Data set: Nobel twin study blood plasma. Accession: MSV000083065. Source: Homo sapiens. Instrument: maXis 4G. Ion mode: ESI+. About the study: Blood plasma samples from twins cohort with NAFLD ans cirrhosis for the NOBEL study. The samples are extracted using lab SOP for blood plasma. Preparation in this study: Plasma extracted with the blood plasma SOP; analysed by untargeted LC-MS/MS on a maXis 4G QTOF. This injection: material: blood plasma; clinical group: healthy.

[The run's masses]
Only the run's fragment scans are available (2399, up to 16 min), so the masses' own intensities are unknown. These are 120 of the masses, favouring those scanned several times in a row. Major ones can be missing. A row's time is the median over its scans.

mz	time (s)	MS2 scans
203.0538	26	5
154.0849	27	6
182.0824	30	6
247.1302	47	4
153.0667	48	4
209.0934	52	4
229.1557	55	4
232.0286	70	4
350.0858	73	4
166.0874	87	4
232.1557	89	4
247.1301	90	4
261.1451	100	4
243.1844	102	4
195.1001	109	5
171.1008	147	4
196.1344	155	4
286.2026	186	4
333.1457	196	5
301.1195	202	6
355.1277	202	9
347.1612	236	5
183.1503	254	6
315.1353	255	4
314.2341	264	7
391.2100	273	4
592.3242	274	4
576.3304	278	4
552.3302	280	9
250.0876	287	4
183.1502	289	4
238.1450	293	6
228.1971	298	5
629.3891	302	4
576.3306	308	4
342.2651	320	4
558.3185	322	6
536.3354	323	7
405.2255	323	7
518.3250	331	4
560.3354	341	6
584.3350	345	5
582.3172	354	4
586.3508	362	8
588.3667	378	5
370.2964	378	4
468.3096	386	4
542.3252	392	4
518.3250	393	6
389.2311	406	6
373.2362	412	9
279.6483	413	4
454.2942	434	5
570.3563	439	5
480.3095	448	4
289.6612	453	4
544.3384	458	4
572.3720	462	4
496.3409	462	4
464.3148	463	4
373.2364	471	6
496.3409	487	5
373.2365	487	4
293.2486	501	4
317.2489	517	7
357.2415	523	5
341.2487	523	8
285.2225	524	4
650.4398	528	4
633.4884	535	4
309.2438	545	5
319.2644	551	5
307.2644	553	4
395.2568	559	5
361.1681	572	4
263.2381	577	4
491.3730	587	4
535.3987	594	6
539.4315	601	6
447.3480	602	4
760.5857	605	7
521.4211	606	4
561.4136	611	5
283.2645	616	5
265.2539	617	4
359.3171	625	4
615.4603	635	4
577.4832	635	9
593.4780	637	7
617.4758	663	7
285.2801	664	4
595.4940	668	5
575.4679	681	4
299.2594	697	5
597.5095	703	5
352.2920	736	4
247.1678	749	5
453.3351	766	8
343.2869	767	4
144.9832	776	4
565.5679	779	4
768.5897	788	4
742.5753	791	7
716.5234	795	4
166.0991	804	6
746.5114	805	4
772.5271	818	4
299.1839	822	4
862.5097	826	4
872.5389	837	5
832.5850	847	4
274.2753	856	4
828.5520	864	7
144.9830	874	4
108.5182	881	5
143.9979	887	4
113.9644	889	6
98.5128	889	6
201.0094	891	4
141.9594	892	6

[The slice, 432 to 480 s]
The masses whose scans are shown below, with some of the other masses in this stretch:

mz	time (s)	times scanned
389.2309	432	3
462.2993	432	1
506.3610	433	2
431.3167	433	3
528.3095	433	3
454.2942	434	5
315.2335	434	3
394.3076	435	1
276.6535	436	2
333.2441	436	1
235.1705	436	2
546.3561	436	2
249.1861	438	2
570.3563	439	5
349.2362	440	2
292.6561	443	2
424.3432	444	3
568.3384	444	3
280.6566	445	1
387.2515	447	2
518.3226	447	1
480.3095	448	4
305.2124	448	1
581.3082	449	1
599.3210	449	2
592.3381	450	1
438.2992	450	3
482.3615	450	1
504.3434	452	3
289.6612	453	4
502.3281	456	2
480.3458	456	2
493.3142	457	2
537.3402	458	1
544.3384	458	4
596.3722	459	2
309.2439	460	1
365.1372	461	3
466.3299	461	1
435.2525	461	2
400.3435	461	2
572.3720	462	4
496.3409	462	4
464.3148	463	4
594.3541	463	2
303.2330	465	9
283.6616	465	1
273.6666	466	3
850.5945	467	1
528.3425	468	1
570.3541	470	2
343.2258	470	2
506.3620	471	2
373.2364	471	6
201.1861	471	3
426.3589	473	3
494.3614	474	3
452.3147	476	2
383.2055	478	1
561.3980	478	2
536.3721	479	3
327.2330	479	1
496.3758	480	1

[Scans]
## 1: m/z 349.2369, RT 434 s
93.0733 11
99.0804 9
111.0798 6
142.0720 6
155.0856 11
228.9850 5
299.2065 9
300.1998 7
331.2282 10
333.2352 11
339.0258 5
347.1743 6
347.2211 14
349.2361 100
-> Mass differences fit H2O to 331.2282.

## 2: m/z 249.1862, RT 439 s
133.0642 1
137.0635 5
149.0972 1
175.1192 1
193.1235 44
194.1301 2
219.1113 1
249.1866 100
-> Likely 3',5'-Bis(tert-butyl)-4'-hydroxyacetophenone, CC(=O)c1cc(C(C)(C)C)c(O)c(C(C)(C)C)c1 (C16H24O2, [M+H]+).
Structure candidates for C16H24O2 [M+H]+, most likely first:
  3',5'-Bis(tert-butyl)-4'-hydroxyacetophenone, CC(=O)c1cc(C(C)(C)C)c(O)c(C(C)(C)C)c1: 0.75
  1-(3,5-dibutyl-4-hydroxyphenyl)ethanone, CCCCc1cc(C(C)=O)cc(CCCC)c1O: 0.04
  something else: 0.21
Peaks:
  193.1235: C12H17O2+ (*c1cc(C(C)=O)cc(C(C)(C)C)c1O)
  249.1866: C16H25O2+ (precursor)

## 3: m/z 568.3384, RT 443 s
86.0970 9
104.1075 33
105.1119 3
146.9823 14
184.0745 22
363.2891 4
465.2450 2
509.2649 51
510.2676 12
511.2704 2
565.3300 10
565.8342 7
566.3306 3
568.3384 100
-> Likely formula C28H52NO7P ([M+Na]+, ion C28H52NNaO7P+). Class: Glycerophospholipids.
Peaks:
  86.0970: C5H12N+
  104.1075: C5H14NO+
  146.9823: C2H5NaO4P+
  509.2649: C25H43NaO7P+ (C3H9N lost)
  568.3384: C28H52NNaO7P+ (precursor)

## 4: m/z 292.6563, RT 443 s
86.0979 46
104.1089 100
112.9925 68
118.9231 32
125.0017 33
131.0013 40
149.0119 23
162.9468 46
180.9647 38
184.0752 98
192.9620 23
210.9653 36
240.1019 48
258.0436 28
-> Low-mass fragments fit 86.0979 C5H12N+.

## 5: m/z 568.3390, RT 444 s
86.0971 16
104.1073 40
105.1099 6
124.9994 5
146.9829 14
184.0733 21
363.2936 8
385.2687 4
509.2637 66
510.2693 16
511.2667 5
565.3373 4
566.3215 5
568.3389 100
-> Likely formula C28H52NO7P ([M+Na]+, ion C28H52NNaO7P+). Class: Glycerophospholipids.
Peaks:
  86.0971: C5H12N+
  104.1073: C5H14NO+
  146.9829: C2H5NaO4P+
  509.2637: C25H43NaO7P+ (C3H9N lost)
  568.3389: C28H52NNaO7P+ (precursor)

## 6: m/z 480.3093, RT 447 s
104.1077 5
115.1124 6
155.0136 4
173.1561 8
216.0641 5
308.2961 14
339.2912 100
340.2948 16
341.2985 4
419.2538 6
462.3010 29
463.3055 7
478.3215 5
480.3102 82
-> [M+H]+ of LPE 18:1, C23H46NO7P (rule-based lipid annotation).
Peaks:
  115.1124: C7H15O+
  216.0641: C5H15NO6P+
  308.2961: C20H38NO+
  339.2912: C21H39O3+
  462.3010: C23H45NO6P+ (H2O lost)
  480.3102: C23H47NO7P+ (precursor)

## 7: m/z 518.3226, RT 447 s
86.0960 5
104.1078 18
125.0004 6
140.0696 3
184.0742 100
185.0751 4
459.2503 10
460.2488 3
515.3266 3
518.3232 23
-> Ion formula C24H50NNaO7P+; adduct and structure open. Class: Glycerophospholipids.
Peaks:
  86.0960: C5H12N+
  104.1078: C5H14NO+
  459.2503: C21H41NaO7P+ (C3H9N lost)
  518.3232: C24H50NNaO7P+ (precursor)

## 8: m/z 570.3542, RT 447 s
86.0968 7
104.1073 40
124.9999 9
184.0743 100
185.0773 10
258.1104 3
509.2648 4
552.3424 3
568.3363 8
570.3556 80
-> Lipid: LPC 22:5 (C30H52NO7P, [M+H]+).
Peaks:
  86.0968: C5H12N+
  104.1073: C5H14NO+
  124.9999: C2H6O4P+
  184.0743: C5H15NO4P+
  570.3556: C30H53NO7P+ (precursor)

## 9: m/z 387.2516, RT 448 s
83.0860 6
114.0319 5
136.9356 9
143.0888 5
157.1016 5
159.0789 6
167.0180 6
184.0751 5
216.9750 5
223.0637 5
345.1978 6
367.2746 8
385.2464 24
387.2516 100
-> Tentative composition C22H36NaO4+. A better scan would help confirm this.

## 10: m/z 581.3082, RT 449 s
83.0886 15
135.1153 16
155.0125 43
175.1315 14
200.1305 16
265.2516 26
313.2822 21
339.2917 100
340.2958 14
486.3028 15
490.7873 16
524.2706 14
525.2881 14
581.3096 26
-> Unassigned.

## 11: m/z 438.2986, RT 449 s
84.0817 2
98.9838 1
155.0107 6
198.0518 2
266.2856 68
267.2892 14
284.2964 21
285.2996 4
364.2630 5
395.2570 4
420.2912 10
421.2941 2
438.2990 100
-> Lipid LPE O-16:1 (C21H44NO6P, [M+H]+), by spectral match. Double-bond position and branching are not determined. (ether lysophosphatidylethanolamine).
Peaks:
  84.0817: C5H10N+
  98.9838: H4O4P+
  155.0107: C3H8O5P+
  266.2856: C18H36N+
  284.2964: C18H38NO+
  364.2630: C18H39NO4P+ (C3H6O2 lost)
  420.2912: C21H43NO5P+ (H2O lost)
  438.2990: C21H45NO6P+ (precursor)

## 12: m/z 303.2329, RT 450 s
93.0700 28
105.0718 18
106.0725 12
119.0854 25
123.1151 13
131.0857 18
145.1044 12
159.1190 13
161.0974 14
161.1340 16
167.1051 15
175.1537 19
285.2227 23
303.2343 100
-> Mass differences fit H2O to 285.2227. Formula candidates: C20H31O2+, score 0.91. Under C20H31O2+: fragment formulas: 285.2227 C20H29O+, 161.1340 C12H17+, 161.0974 C11H13O+, 131.0857 C10H11+, 119.0854 C9H11+, 93.0700 C7H9+.

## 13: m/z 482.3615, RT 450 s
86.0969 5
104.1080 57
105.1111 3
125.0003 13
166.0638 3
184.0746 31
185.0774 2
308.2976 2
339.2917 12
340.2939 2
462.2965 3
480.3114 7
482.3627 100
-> Probably LPC O-16:0, C24H52NO6P, as [M+H]+.
Peaks:
  86.0969: C5H12N+
  104.1080: C5H14NO+
  125.0003: C2H6O4P+
  166.0638: C5H13NO3P+
  184.0746: C5H15NO4P+
  339.2917: C21H39O3+
  482.3627: C24H53NO6P+ (precursor)

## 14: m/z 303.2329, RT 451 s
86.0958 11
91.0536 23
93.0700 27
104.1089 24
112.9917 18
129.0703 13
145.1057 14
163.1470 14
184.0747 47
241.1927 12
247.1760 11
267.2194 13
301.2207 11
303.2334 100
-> Low-mass fragments fit 129.0703 C10H9+, 93.0700 C7H9+, 86.0958 C5H12N+.

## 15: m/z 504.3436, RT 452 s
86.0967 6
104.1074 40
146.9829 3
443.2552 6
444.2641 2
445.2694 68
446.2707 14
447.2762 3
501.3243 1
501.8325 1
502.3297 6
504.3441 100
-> Comes out with scan 13, and together they fit one molecule, C24H52NO6P, as [M+H]+ there and [M+Na]+ here. A weak lead: LPC O-16:0, C24H52NO6P, [M+Na]+.
Peaks:
  86.0967: C5H12N+
  104.1074: C5H14NO+
  146.9829: C2H5NaO4P+
  445.2694: C21H43NaO6P+ (C3H9N lost)
  504.3441: C24H52NNaO6P+ (precursor)

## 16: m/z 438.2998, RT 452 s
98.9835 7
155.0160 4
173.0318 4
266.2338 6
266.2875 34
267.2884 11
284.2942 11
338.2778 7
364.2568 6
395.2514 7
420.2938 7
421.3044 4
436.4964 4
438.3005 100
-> A weak lead: LPE O-16:1, C21H44NO6P, [M+H]+.

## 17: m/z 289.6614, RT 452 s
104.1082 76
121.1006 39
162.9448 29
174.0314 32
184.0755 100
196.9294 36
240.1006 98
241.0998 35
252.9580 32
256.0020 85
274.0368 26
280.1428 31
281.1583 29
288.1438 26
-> No annotation.

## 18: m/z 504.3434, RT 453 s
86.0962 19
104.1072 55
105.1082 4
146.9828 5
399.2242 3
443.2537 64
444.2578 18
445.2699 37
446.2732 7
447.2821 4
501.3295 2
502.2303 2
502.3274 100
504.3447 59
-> Appears at about the same time as scan 13, and the two masses fit one molecule, C24H52NO6P, as [M+H]+ there and [M+Na]+ here. So this ion is probably C24H52NNaO6P+.

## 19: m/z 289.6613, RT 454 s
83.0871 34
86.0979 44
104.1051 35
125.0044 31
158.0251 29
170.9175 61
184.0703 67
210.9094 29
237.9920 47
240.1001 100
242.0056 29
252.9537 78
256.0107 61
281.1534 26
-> Low-mass fragments fit 86.0979 C5H12N+, 83.0871 C6H11+. Commonly read as 86.0979 (leucine or isoleucine immonium), though other structures fit.

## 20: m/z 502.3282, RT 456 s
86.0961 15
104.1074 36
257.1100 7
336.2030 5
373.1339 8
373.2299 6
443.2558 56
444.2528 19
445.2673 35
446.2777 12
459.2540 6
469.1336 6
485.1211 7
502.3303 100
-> A weak lead: LPC O-16:1, C24H50NO6P, [M+Na]+.
Peaks:
  86.0961: C5H12N+
  104.1074: C5H14NO+
  443.2558: C21H41NaO6P+ (C3H9N lost)
  444.2528: C20H40NNaO6P+ (C4H10 lost)
  502.3303: C24H50NNaO6P+ (precursor)

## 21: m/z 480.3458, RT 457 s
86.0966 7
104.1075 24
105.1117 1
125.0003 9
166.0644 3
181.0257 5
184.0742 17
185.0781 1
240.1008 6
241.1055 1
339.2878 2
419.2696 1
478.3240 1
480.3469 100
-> Appears at about the same time as scan 20, and the two masses fit one molecule, C24H50NO6P, as [M+Na]+ there and [M+H]+ here. So this ion is probably C24H51NO6P+.
Peaks:
  86.0966: C5H12N+
  104.1075: C5H14NO+
  125.0003: C2H6O4P+
  166.0644: C5H13NO3P+
  181.0257: C5H10O5P+
  184.0742: C5H15NO4P+
  240.1008: C8H19NO5P+
  480.3469: C24H51NO6P+ (precursor)

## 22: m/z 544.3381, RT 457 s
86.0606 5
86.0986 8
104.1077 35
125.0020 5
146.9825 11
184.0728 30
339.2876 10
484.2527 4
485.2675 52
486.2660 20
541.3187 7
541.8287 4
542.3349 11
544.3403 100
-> Likely formula C26H52NO7P ([M+Na]+, ion C26H52NNaO7P+). Class: Glycerophospholipids.
Peaks:
  86.0606: C4H8NO+
  104.1077: C5H14NO+
  146.9825: C2H5NaO4P+
  339.2876: C19H40NaO3+
  485.2675: C23H43NaO7P+ (C3H9N lost)

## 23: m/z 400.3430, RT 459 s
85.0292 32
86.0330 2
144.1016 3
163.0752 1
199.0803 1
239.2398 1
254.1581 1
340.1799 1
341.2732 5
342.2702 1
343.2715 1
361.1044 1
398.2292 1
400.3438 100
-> [M+H]+ of CAR 16:0, C23H45NO4 (rule-based lipid annotation). The spectrum gives chain length, not branching or attachment site.
Peaks:
  85.0292: C4H5O2+
  144.1016: C7H14NO2+
  400.3438: C23H46NO4+ (precursor)

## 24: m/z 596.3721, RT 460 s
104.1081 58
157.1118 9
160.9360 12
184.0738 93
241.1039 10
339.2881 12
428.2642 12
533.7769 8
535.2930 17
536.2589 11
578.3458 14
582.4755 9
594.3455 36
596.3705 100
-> [M+H]+ of LPC 24:6, C32H54NO7P (rule-based lipid annotation). The chain is known only by its carbons and double bonds.
Peaks:
  104.1081: C5H14NO+
  184.0738: C5H15NO4P+
  241.1039: C19H13+
  596.3705: C32H55NO7P+ (precursor)

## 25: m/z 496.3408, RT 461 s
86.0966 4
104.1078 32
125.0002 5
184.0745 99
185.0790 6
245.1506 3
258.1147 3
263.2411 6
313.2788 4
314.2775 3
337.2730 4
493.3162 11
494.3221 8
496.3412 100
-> Level 3: LPC 16:0 | C24H50NO7P | [M+H]+.
Peaks:
  86.0966: C5H12N+
  104.1078: C5H14NO+
  125.0002: C2H6O4P+
  184.0745: C5H15NO4P+
  337.2730: C21H37O3+
  496.3412: C24H51NO7P+ (precursor)

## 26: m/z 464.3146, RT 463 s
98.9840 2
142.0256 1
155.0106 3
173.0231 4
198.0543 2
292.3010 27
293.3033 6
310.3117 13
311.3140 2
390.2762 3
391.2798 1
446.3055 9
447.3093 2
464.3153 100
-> Likely formula C23H46NO6P ([M+H]+, ion C23H47NO6P+). Class: Glycerophospholipids.
Structure candidates for C23H46NO6P [M+H]+, most likely first:
  CCCCCC=CCC=CCCCCCCCCNCCOP(=O)(O)OCC(O)CO (in silico): 0.14
  something else: 0.86
Peaks:
  98.9840: H4O4P+
  155.0106: C3H8O5P+
  198.0543: C5H13NO5P+
  292.3010: C20H38N+
  310.3117: C20H40NO+
  390.2762: C20H41NO4P+ (C3H6O2 lost)
  446.3055: C23H45NO5P+ (H2O lost)
  464.3153: C23H47NO6P+ (precursor)

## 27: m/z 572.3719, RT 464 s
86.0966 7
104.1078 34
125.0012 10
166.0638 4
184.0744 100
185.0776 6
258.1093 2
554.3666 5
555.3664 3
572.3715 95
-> Level 3: LPC 22:4 | C30H54NO7P | [M+H]+.
Peaks:
  86.0966: C5H12N+
  104.1078: C5H14NO+
  125.0012: C2H6O4P+
  184.0744: C5H15NO4P+
  554.3666: C30H53NO6P+ (H2O lost)
  572.3715: C30H55NO7P+ (precursor)

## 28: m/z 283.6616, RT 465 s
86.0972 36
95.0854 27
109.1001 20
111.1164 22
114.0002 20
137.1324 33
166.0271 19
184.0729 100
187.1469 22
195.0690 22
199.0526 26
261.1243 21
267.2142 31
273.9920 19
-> Unassigned.

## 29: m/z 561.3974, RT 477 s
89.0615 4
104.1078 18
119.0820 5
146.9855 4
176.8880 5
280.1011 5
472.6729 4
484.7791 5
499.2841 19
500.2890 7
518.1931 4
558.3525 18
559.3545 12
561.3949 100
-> Low-mass fragments fit 104.1078 C5H14NO+. Commonly read as 104.1078 (choline), though other structures fit.

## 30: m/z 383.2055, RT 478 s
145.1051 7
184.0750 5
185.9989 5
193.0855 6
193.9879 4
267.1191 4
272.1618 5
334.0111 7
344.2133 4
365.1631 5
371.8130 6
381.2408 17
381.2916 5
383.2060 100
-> No confident match or formula.

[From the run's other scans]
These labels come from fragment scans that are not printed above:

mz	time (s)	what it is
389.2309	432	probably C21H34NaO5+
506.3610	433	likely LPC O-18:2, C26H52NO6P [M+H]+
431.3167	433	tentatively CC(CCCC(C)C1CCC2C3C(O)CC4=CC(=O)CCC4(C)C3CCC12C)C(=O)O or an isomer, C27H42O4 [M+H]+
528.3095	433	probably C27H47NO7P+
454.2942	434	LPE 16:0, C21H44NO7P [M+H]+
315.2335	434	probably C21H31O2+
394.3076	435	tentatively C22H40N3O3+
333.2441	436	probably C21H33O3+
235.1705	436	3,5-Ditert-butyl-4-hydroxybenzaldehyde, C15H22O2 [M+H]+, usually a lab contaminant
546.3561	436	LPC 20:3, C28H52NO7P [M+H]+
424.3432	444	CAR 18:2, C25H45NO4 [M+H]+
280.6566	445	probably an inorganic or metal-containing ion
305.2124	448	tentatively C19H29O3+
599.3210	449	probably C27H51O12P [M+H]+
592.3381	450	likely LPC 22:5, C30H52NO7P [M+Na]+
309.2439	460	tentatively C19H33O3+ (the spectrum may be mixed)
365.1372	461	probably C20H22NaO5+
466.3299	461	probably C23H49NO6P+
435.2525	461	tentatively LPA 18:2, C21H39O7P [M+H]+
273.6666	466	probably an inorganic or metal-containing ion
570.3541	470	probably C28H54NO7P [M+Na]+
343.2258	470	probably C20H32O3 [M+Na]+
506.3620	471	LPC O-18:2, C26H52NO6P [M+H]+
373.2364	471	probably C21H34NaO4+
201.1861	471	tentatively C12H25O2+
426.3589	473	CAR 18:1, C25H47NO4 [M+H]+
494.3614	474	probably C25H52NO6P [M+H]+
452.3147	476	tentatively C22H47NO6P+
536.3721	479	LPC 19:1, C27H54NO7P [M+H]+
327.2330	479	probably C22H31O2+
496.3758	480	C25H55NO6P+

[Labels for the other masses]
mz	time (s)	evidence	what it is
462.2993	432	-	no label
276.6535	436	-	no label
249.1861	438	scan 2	likely 3',5'-Bis(tert-butyl)-4'-hydroxyacetophenone, C16H24O2 [M+H]+, usually a lab contaminant
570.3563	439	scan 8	LPC 22:5, C30H52NO7P [M+H]+
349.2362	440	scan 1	no label
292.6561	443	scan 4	no label
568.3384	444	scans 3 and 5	probably C28H52NO7P [M+Na]+
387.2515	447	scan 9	tentatively C22H36NaO4+
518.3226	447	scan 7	C24H50NNaO7P+
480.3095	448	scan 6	LPE 18:1, C23H46NO7P [M+H]+
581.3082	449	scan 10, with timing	probably [M+H-H2O]+ of the molecule that gives 599.3210 (C27H51O12P)
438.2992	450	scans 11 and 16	putatively LPE O-16:1, C21H44NO6P [M+H]+
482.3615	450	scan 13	likely LPC O-16:0, C24H52NO6P [M+H]+
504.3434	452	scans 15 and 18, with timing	probably [M+Na]+ of the molecule that gives 482.3615 (likely LPC O-16:0)
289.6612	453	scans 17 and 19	no label
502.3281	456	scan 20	tentatively LPC O-16:1, C24H50NO6P [M+Na]+
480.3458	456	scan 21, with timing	probably [M+H]+ of the molecule that gives 502.3281 (tentatively LPC O-16:1)
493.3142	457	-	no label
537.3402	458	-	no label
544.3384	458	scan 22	probably C26H52NO7P [M+Na]+
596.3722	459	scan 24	LPC 24:6, C32H54NO7P [M+H]+
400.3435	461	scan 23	CAR 16:0, C23H45NO4 [M+H]+
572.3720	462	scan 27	LPC 22:4, C30H54NO7P [M+H]+
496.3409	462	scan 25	LPC 16:0, C24H50NO7P [M+H]+
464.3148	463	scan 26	probably C23H46NO6P [M+H]+
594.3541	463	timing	probably [M+Na]+ of the molecule that gives 572.3720 (LPC 22:4)
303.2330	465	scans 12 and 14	no label
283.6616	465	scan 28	no label
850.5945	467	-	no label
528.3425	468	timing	probably [M+Na]+ of the molecule that gives 506.3620 (LPC O-18:2)
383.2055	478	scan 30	no label
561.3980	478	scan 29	no label

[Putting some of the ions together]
- At 449 s, 2 masses probably come from one molecule, C27H51O12P: 599.3210 [M+H]+ and 581.3082 [M+H-H2O]+.
- At 450 s, 2 masses probably come from one molecule, likely LPC O-16:0 (C24H52NO6P): 482.3615 [M+H]+ and 504.3434 [M+Na]+.
- At 456 s, 2 masses probably come from one molecule, tentatively LPC O-16:1 (C24H50NO6P): 502.3281 [M+Na]+ and 480.3458 [M+H]+.
- At 462 s, 2 masses probably come from one molecule, LPC 22:4 (C30H54NO7P): 572.3720 [M+H]+ and 594.3541 [M+Na]+.
- At 471 s, 2 masses probably come from one molecule, LPC O-18:2 (C26H52NO6P): 506.3620 [M+H]+ and 528.3425 [M+Na]+.